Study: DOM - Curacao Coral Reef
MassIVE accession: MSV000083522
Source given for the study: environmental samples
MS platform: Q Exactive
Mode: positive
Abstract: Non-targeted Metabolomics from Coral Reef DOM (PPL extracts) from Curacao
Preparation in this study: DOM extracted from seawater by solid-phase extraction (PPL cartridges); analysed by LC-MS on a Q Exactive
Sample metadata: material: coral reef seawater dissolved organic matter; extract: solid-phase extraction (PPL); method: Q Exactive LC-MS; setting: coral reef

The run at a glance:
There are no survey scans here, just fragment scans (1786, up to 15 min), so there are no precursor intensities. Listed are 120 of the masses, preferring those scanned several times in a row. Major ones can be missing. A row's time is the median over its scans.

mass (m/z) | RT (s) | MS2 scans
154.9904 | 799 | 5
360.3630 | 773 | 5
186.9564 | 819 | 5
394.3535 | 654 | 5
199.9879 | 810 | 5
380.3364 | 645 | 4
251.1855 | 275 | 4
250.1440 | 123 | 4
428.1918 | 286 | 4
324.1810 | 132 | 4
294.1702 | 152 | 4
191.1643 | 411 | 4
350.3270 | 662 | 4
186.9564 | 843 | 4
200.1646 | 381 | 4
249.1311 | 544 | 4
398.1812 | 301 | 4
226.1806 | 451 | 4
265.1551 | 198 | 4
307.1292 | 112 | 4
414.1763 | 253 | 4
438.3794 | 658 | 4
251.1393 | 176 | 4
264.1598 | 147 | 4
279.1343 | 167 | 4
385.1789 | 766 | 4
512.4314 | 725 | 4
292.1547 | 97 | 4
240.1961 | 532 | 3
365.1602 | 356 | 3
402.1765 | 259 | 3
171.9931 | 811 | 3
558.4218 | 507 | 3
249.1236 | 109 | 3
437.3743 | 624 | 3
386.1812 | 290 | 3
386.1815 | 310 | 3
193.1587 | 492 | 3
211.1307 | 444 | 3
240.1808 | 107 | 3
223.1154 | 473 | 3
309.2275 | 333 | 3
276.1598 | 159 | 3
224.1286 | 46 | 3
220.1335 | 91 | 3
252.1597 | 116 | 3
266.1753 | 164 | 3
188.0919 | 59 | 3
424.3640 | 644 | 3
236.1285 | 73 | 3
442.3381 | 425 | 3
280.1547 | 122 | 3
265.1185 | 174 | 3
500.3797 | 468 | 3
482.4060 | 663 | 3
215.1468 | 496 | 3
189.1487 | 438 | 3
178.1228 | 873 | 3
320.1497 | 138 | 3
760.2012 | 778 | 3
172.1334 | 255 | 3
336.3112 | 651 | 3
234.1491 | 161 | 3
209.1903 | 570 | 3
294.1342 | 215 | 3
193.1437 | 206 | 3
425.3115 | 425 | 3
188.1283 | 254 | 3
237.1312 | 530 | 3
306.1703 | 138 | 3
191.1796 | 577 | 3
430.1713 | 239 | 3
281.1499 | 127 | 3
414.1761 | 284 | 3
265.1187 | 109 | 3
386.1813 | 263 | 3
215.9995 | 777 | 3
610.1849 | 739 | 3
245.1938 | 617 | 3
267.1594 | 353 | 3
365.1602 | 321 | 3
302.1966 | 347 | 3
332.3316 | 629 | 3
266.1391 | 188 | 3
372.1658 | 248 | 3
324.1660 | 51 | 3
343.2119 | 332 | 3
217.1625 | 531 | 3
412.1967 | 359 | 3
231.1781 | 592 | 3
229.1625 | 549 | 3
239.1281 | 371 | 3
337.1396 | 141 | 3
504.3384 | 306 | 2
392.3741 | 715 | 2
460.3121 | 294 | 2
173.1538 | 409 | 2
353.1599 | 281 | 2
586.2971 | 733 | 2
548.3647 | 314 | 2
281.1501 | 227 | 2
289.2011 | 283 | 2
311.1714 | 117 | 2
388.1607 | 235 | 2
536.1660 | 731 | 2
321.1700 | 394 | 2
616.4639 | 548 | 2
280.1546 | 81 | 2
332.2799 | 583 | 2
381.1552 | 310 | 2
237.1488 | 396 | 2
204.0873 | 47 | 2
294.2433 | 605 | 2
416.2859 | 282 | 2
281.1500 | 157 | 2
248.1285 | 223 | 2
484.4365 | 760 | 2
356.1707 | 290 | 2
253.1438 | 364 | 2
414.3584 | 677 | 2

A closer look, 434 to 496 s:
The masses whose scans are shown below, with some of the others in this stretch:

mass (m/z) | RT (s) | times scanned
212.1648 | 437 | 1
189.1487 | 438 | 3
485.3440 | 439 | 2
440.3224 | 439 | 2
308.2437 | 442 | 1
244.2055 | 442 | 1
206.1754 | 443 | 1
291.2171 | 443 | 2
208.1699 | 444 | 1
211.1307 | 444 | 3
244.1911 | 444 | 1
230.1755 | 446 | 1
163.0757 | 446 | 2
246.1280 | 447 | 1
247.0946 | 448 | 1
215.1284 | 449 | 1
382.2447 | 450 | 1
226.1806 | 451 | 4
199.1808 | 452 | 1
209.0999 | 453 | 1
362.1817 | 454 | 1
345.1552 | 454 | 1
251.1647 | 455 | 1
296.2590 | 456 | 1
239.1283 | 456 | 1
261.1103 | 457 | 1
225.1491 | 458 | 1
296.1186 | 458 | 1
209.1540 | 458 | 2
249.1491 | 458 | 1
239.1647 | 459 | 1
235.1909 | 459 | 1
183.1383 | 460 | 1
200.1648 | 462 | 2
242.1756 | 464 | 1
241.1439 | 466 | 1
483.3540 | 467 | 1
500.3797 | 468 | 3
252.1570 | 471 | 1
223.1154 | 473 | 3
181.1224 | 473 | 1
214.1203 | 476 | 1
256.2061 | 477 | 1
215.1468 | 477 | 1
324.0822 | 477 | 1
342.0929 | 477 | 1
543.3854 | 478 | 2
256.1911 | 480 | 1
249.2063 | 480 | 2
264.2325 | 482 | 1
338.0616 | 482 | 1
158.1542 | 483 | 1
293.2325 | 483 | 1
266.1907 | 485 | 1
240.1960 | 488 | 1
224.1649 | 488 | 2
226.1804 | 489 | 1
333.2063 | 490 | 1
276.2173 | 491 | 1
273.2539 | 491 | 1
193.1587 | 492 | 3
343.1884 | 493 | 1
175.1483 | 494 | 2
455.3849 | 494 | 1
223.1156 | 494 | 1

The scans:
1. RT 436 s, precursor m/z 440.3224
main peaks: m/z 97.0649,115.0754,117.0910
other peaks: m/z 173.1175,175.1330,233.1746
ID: C21H46NO8+; most likely C21H42O8 as [M+NH4]+. No structure assigned. Likely class: Organooxygen compounds.
Peak assignments:
97.0649 C6H9O+
115.0754 C6H11O2+
117.0910 C6H13O2+
173.1175 C9H17O3+
175.1330 C9H19O3+
Structure candidates for C21H42O8 [M+NH4]+, most likely first:
CC(O)COC(C)COC(C)COC(C)COC(C)COC(C)COCC1CO1 (in silico) (13%)
none of these (87%)

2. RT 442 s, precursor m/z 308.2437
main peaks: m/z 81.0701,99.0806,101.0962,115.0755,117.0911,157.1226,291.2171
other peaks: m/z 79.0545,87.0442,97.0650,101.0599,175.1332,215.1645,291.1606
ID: C15H34NO5+; most likely C15H30O5 as [M+NH4]+. No structure assigned.
Peak assignments:
81.0701 C6H9+
97.0650 C6H9O+
99.0806 C6H11O+
101.0962 C6H13O+
115.0755 C6H11O2+
117.0911 C6H13O2+
157.1226 C9H17O2+
175.1332 C9H19O3+
215.1645 C12H23O3+
291.2171 C15H31O5+ (NH3 lost)

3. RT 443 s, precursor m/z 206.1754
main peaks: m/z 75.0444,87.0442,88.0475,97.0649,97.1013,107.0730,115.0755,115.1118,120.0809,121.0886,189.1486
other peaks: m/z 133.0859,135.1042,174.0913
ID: Ion formula C10H24NO3+; adduct and structure open.
Peak assignments:
75.0444 C3H7O2+
87.0442 C4H7O2+
97.0649 C6H9O+
97.1013 C7H13+
115.1118 C7H15O+ (C3H9NO2 lost)
133.0859 C6H13O3+ (C4H11N lost)
189.1486 C10H21O3+ (NH3 lost)

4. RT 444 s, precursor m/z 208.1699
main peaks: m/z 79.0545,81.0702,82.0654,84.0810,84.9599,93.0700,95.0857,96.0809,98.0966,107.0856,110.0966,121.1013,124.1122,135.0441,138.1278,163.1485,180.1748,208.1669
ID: Ion formula C13H22NO+; adduct and structure open.
Peak assignments:
79.0545 C6H7+
81.0702 C6H9+
82.0654 C5H8N+
84.0810 C5H10N+
93.0700 C7H9+
95.0857 C7H11+
96.0809 C6H10N+
98.0966 C6H12N+
107.0856 C8H11+
110.0966 C7H12N+ (C6H10O lost)
121.1013 C9H13+ (C4H9NO lost)
124.1122 C8H14N+ (C5H8O lost)
138.1278 C9H16N+ (C4H6O lost)
163.1485 C12H19+ (CH3NO lost)
180.1748 C12H22N+ (CO lost)
Structure candidates for C13H23NO2 [M+H-H2O]+, most likely first:
12-cyanododecanoic acid, N#CCCCCCCCCCCCC(=O)O (18%)
none of these (82%)

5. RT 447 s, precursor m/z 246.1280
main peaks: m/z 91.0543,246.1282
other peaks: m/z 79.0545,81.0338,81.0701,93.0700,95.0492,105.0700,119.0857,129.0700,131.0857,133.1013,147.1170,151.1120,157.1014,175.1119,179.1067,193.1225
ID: Small ions: 151.1120 C10H15O+, 95.0492 C6H7O+, 93.0700 C7H9+, 81.0701 C6H9+, 81.0338 C5H5O+, 79.0545 C6H7+.

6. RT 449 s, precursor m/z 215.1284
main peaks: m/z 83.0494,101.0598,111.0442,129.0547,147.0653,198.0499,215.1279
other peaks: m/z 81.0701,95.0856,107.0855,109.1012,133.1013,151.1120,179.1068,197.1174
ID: Ion formula C11H19O4+; adduct and structure open.
Peak assignments:
83.0494 C5H7O+
95.0856 C7H11+
101.0598 C5H9O2+
111.0442 C6H7O2+
129.0547 C6H9O3+ (C5H10O lost)
147.0653 C6H11O4+ (C5H8 lost)
179.1068 C11H15O2+ (2 H2O lost)
197.1174 C11H17O3+ (H2O lost)
215.1279 precursor

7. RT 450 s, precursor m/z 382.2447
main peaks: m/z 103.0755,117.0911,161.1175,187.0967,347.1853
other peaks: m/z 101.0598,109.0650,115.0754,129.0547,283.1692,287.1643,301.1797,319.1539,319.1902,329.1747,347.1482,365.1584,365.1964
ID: C17H36NO8+; most likely C17H32O8 as [M+NH4]+. No structure assigned.
Peak assignments:
101.0598 C5H9O2+
103.0755 C5H11O2+
115.0754 C6H11O2+
117.0911 C6H13O2+
129.0547 C6H9O3+
161.1175 C8H17O3+
187.0967 C9H15O4+

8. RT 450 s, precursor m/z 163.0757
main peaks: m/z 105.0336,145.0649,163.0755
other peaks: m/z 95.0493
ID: Ion formula C10H11O2+; adduct and structure open.
Peak assignments:
105.0336 C7H5O+ (C3H6O lost)
145.0649 C10H9O+ (H2O lost)
163.0755 precursor

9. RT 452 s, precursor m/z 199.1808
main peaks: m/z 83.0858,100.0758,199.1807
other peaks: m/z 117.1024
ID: C11H23N2O+; most likely C11H22N2O as [M+H]+. No structure assigned.
Peak assignments:
83.0858 C6H11+
100.0758 C5H10NO+ (C6H13N lost)
117.1024 C5H13N2O+ (C6H10 lost)
199.1807 precursor
Structure candidates for C11H22N2O [M+H]+, most likely first:
O=CNCCCCNC1CCCCC1 (in silico) (7%)
N-[3-(cyclohexylamino)propyl]acetamide, CC(=O)NCCCNC1CCCCC1 (in silico) (4%)
5-(cyclohexylamino)pentanamide, NC(=O)CCCCNC1CCCCC1 (4%)
none of these (85%)

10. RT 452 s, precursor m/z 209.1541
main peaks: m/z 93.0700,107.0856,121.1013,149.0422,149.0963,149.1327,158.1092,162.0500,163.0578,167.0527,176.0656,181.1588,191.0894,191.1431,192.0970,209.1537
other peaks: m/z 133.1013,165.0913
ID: C13H21O2+; most likely C13H20O2 as [M+H]+. No structure assigned.
Peak assignments:
93.0700 C7H9+
107.0856 C8H11+
121.1013 C9H13+ (C4H8O2 lost)
133.1013 C10H13+ (C3H8O2 lost)
149.0963 C10H13O+ (C3H8O lost)
149.1327 C11H17+ (C2H4O2 lost)
158.1092 C12H14+•
165.0913 C10H13O2+ (C3H8 lost)
181.1588 C12H21O+ (CO lost)
191.1431 C13H19O+ (H2O lost)
209.1537 precursor

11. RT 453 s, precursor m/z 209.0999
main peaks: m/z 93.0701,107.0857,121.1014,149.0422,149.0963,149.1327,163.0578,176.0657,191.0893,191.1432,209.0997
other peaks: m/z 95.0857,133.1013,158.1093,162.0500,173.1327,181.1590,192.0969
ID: Ion formula C12H17OS+; adduct and structure open.
Peak assignments:
93.0701 C7H9+
95.0857 C7H11+
107.0857 C8H11+
121.1014 C9H13+ (C3H4OS lost)
133.1013 C10H13+ (C2H4OS lost)
149.0422 C9H9S+ (C3H8O lost)
149.0963 C10H13O+ (C2H4S lost)
149.1327 C11H17+ (COS lost)
158.1093 C12H14+•
162.0500 C10H10S+•
163.0578 C10H11S+ (C2H6O lost)
176.0657 C11H12S+•
191.0893 C12H15S+ (H2O lost)
192.0969 C12H16S+•
209.0997 precursor

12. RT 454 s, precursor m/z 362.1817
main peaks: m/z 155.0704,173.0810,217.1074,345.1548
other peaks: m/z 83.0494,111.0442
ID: Tentatively 1,4,11,14-tetraoxacycloicosane-5,10,15,20-tetrone, O=C1CCCCC(=O)OCCOC(=O)CCCCC(=O)OCCO1 (C16H24O8, [M+NH4]+). Likely class: Carboxylic acids and derivatives.
Peak assignments:
111.0442 C6H7O2+
155.0704 C8H11O3+
173.0810 C8H13O4+
217.1074 C10H17O5+
345.1548 C16H25O8+ (NH3 lost)
Structure candidates for C16H24O8 [M+NH4]+, most likely first:
1,4,11,14-tetraoxacycloicosane-5,10,15,20-tetrone, O=C1CCCCC(=O)OCCOC(=O)CCCCC(=O)OCCO1 (54%)
1,6,11,16-tetraoxacycloicosane-2,5,12,15-tetrone, O=C1CCC(=O)OCCCCOC(=O)CCC(=O)OCCCCO1 (3%)
none of these (43%)

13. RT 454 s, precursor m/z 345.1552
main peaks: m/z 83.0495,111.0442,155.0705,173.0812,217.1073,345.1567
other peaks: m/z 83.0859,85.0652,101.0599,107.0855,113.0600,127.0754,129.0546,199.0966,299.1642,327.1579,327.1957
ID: Elutes with scan 12, and the two masses fit one molecule, C16H24O8, as [M+NH4]+ there and [M+H]+ here. That would make the ion C16H25O8+.
Peak assignments:
83.0495 C5H7O+
83.0859 C6H11+
101.0599 C5H9O2+
111.0442 C6H7O2+
127.0754 C7H11O2+
129.0546 C6H9O3+
155.0705 C8H11O3+
173.0812 C8H13O4+
217.1073 C10H17O5+
345.1567 precursor

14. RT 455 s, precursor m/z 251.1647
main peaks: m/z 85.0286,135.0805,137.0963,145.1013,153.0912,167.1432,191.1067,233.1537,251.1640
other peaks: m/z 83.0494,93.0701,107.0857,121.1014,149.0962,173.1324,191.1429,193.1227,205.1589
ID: C15H23O3+; most likely C15H22O3 as [M+H]+. No structure assigned.
Peak assignments:
83.0494 C5H7O+
85.0286 C4H5O2+
93.0701 C7H9+
107.0857 C8H11+
121.1014 C9H13+
135.0805 C9H11O+
137.0963 C9H13O+
145.1013 C11H13+
149.0962 C10H13O+
153.0912 C9H13O2+ (C6H10O lost)
167.1432 C11H19O+ (C4H4O2 lost)
173.1324 C13H17+ (C2H6O3 lost)
191.1067 C12H15O2+ (C3H8O lost)
191.1429 C13H19O+ (C2H4O2 lost)
193.1227 C12H17O2+ (C3H6O lost)
205.1589 C14H21O+ (CH2O2 lost)
233.1537 C15H21O2+ (H2O lost)
251.1640 precursor

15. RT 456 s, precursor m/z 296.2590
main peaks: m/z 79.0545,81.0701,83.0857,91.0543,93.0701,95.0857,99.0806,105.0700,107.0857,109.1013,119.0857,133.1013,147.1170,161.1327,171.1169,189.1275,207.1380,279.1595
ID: Ion formula C18H34NO2+; adduct and structure open.
Peak assignments:
79.0545 C6H7+
81.0701 C6H9+
83.0857 C6H11+
91.0543 C7H7+
93.0701 C7H9+
95.0857 C7H11+
99.0806 C6H11O+
105.0700 C8H9+
107.0857 C8H11+
109.1013 C8H13+
119.0857 C9H11+
133.1013 C10H13+
147.1170 C11H15+
161.1327 C12H17+

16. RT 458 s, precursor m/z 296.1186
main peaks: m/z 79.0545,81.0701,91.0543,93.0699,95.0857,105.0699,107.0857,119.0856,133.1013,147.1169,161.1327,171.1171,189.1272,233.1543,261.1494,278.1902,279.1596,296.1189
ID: Small ions: 105.0699 C8H9+, 95.0857 C7H11+, 93.0699 C7H9+, 91.0543 C7H7+, 81.0701 C6H9+, 79.0545 C6H7+.

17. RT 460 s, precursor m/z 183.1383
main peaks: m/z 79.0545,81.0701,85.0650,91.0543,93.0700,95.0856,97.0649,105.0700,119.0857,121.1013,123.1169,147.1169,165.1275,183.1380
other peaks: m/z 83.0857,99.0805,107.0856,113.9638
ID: Ion formula C11H19O2+; adduct and structure open.
Peak assignments:
79.0545 C6H7+
81.0701 C6H9+
83.0857 C6H11+
85.0650 C5H9O+ (C6H10O lost)
91.0543 C7H7+
93.0700 C7H9+ (C4H10O2 lost)
95.0856 C7H11+ (C4H8O2 lost)
97.0649 C6H9O+ (C5H10O lost)
99.0805 C6H11O+ (C5H8O lost)
105.0700 C8H9+
107.0856 C8H11+ (C3H8O2 lost)
119.0857 C9H11+
121.1013 C9H13+ (C2H6O2 lost)
123.1169 C9H15+ (C2H4O2 lost)
147.1169 C11H15+ (2 H2O lost)
165.1275 C11H17O+ (H2O lost)
183.1380 precursor

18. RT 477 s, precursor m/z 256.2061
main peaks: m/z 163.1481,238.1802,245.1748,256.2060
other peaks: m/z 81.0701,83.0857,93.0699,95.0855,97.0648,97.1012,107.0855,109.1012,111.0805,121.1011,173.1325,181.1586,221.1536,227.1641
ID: Small ions: 173.1325 C13H17+, 163.1481 C12H19+, 121.1011 C9H13+, 109.1012 C8H13+, 107.0855 C8H11+, 97.1012 C7H13+, 95.0855 C7H11+, 93.0699 C7H9+, 83.0857 C6H11+, 81.0701 C6H9+.

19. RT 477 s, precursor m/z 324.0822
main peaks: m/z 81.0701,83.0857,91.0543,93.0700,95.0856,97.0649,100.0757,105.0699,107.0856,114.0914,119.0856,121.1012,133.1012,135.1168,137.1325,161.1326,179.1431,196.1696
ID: Candidate ion formulas, none certain: C16H19ClNO2S+, score 0.88. Top candidate: [M+H]+ of C16H18ClNO2S. If C16H19ClNO2S+: peaks explained: 161.1326 C12H17+, 137.1325 C10H17+, 135.1168 C10H15+, 133.1012 C10H13+, 121.1012 C9H13+, 119.0856 C9H11+, 114.0914 C6H12NO+, 107.0856 C8H11+, 105.0699 C8H9+, 100.0757 C5H10NO+, 97.0649 C6H9O+, 95.0856 C7H11+, 93.0700 C7H9+, 91.0543 C7H7+, 83.0857 C6H11+, 81.0701 C6H9+.

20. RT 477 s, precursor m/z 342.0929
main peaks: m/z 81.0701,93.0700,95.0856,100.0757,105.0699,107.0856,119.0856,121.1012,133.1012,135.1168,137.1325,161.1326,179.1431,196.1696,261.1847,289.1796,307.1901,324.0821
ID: Precursor loses H2O to 324.0821. Small ions: 137.1325 C10H17+, 135.1168 C10H15+, 133.1012 C10H13+, 121.1012 C9H13+, 119.0856 C9H11+, 107.0856 C8H11+, 105.0699 C8H9+, 100.0757 C5H10NO+, 95.0856 C7H11+, 93.0700 C7H9+, 81.0701 C6H9+.

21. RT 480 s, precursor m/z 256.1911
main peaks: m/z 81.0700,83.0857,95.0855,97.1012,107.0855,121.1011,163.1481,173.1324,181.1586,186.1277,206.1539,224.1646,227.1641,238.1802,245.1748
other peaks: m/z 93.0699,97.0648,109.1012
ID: Ion formula C14H26NO3+; adduct and structure open.
Peak assignments:
81.0700 C6H9+
83.0857 C6H11+
93.0699 C7H9+
95.0855 C7H11+
97.0648 C6H9O+
97.1012 C7H13+
107.0855 C8H11+
109.1012 C8H13+
121.1011 C9H13+
163.1481 C12H19+ (C2H7NO3 lost)
173.1324 C13H17+
181.1586 C12H21O+ (C2H5NO2 lost)
186.1277 C13H16N+
206.1539 C13H20NO+
224.1646 C13H22NO2+ (CH4O lost)
227.1641 C13H23O3+ (CH3N lost)
238.1802 C14H24NO2+ (H2O lost)

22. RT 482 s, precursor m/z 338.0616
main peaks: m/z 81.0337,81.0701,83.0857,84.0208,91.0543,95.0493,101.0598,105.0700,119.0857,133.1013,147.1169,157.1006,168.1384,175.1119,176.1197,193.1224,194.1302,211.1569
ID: Small ions: 133.1013 C10H13+, 119.0857 C9H11+, 105.0700 C8H9+, 101.0598 C5H9O2+, 95.0493 C6H7O+, 91.0543 C7H7+, 83.0857 C6H11+, 81.0701 C6H9+, 81.0337 C5H5O+.

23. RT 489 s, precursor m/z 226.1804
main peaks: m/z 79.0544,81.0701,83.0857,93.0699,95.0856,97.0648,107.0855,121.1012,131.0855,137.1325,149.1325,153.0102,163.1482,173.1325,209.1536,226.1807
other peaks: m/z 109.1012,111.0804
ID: Ion formula C13H24NO2+; adduct and structure open.
Peak assignments:
79.0544 C6H7+
81.0701 C6H9+
83.0857 C6H11+
93.0699 C7H9+
95.0856 C7H11+
97.0648 C6H9O+
107.0855 C8H11+
109.1012 C8H13+
111.0804 C7H11O+
121.1012 C9H13+
131.0855 C10H11+
137.1325 C10H17+ (C3H7NO2 lost)
149.1325 C11H17+ (C2H7NO2 lost)
163.1482 C12H19+ (CH5NO2 lost)
173.1325 C13H17+ (2 H2O + NH3 lost)
209.1536 C13H21O2+ (NH3 lost)
226.1807 precursor

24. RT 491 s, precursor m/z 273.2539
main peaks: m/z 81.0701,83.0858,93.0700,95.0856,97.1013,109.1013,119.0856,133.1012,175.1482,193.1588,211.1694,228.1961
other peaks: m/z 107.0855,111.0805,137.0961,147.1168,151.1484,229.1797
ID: Precursor loses C2H7N to 228.1961. Small ions: 151.1484 C11H19+, 109.1013 C8H13+, 97.1013 C7H13+, 95.0856 C7H11+, 83.0858 C6H11+, 81.0701 C6H9+. Candidate ion formulas, none certain: C15H33N2O2+, score 0.16.

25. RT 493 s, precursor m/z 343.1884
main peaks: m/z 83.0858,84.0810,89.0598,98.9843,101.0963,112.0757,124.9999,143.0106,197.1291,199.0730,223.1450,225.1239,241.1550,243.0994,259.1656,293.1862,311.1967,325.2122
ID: Precursor loses C6H10O4 to 197.1291. Small ions: 112.0757 C6H10NO+, 101.0963 C6H13O+, 89.0598 C4H9O2+, 84.0810 C5H10N+, 83.0858 C6H11+.

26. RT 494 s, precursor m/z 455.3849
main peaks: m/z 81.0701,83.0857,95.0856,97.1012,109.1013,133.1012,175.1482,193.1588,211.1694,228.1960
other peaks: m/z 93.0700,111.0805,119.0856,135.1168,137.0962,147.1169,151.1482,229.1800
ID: Tentative composition C26H51N2O4+.
Peak assignments:
81.0701 C6H9+
83.0857 C6H11+
93.0700 C7H9+
95.0856 C7H11+
97.1012 C7H13+
109.1013 C8H13+
111.0805 C7H11O+
119.0856 C9H11+
133.1012 C10H13+
135.1168 C10H15+
137.0962 C9H13O+
147.1169 C11H15+
151.1482 C11H19+
175.1482 C13H19+
193.1588 C13H21O+
211.1694 C13H23O2+
228.1960 C13H26NO2+
229.1800 C13H25O3+

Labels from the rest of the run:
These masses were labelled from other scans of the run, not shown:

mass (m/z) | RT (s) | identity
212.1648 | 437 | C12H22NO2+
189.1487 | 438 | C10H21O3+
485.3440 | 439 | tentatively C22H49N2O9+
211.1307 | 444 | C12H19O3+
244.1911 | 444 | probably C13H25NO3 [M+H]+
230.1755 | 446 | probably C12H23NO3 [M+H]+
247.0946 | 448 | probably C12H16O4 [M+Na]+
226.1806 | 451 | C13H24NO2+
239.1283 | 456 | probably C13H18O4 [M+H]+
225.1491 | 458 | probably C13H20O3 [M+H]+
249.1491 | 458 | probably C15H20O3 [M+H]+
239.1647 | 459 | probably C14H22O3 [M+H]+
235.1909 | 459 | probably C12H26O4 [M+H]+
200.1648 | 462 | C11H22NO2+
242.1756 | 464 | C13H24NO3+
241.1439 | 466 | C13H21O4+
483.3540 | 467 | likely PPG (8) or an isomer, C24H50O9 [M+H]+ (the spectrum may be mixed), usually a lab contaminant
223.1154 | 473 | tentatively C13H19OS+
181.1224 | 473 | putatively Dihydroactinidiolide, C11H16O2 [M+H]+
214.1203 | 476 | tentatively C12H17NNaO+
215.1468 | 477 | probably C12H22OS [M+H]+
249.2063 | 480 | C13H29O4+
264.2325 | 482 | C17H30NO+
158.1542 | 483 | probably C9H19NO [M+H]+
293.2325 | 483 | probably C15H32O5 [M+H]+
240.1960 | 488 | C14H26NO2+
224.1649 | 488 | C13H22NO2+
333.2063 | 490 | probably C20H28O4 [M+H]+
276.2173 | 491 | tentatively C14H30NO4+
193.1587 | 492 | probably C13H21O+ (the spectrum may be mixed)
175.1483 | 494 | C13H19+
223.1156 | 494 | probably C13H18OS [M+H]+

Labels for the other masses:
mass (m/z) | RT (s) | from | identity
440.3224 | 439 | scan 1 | probably C21H42O8 [M+NH4]+
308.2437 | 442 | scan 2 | probably C15H30O5 [M+NH4]+
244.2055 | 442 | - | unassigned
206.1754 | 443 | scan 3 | C10H24NO3+
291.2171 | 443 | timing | probably [M+H]+ of the molecule that gives 308.2437 (C15H30O5)
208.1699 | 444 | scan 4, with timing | probably [M+H-2H2O]+ of the molecule that gives 244.1911 (C13H25NO3)
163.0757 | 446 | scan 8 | C10H11O2+
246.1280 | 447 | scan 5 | unassigned
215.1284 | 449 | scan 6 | C11H19O4+
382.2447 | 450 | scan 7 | probably C17H32O8 [M+NH4]+
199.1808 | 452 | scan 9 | probably C11H22N2O [M+H]+
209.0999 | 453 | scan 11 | C12H17OS+
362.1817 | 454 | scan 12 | tentatively 1,4,11,14-tetraoxacycloicosane-5,10,15,20-tetrone, C16H24O8 [M+NH4]+, usually a lab contaminant
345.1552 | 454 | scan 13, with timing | probably [M+H]+ of the molecule that gives 362.1817 (C16H24O8), usually a lab contaminant
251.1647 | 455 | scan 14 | probably C15H22O3 [M+H]+
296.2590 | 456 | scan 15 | C18H34NO2+
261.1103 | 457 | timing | probably [M+Na]+ of the molecule that gives 239.1283 (C13H18O4)
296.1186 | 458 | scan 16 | unassigned
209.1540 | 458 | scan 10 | probably C13H20O2 [M+H]+
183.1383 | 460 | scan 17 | C11H19O2+
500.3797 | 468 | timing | probably [M+NH4]+ of the molecule that gives 483.3540 (likely PPG (8) or an isomer), usually a lab contaminant
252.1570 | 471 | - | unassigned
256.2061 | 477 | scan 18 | unassigned
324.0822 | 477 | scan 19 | unassigned
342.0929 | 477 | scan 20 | unassigned
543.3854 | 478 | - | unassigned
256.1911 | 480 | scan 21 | C14H26NO3+
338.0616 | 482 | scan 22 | unassigned
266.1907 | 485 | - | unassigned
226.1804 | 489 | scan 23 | C13H24NO2+
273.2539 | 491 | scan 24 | unassigned
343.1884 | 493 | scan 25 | unassigned
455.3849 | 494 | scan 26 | tentatively C26H51N2O4+

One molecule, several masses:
- At 442 s, 2 masses probably come from one molecule, C15H30O5: 308.2437 [M+NH4]+ and 291.2171 [M+H]+.
- At 444 s, 2 masses probably come from one molecule, C13H25NO3: 244.1911 [M+H]+ and 208.1699 [M+H-2H2O]+.
- At 454 s, 2 masses probably come from one molecule, tentatively 1,4,11,14-tetraoxacycloicosane-5,10,15,20-tetrone (C16H24O8), usually a lab contaminant: 362.1817 [M+NH4]+ and 345.1552 [M+H]+.
- At 456 s, 2 masses probably come from one molecule, C13H18O4: 239.1283 [M+H]+ and 261.1103 [M+Na]+.
- At 467 s, 2 masses probably come from one molecule, likely PPG (8) or an isomer (C24H50O9), usually a lab contaminant: 483.3540 [M+H]+ and 500.3797 [M+NH4]+.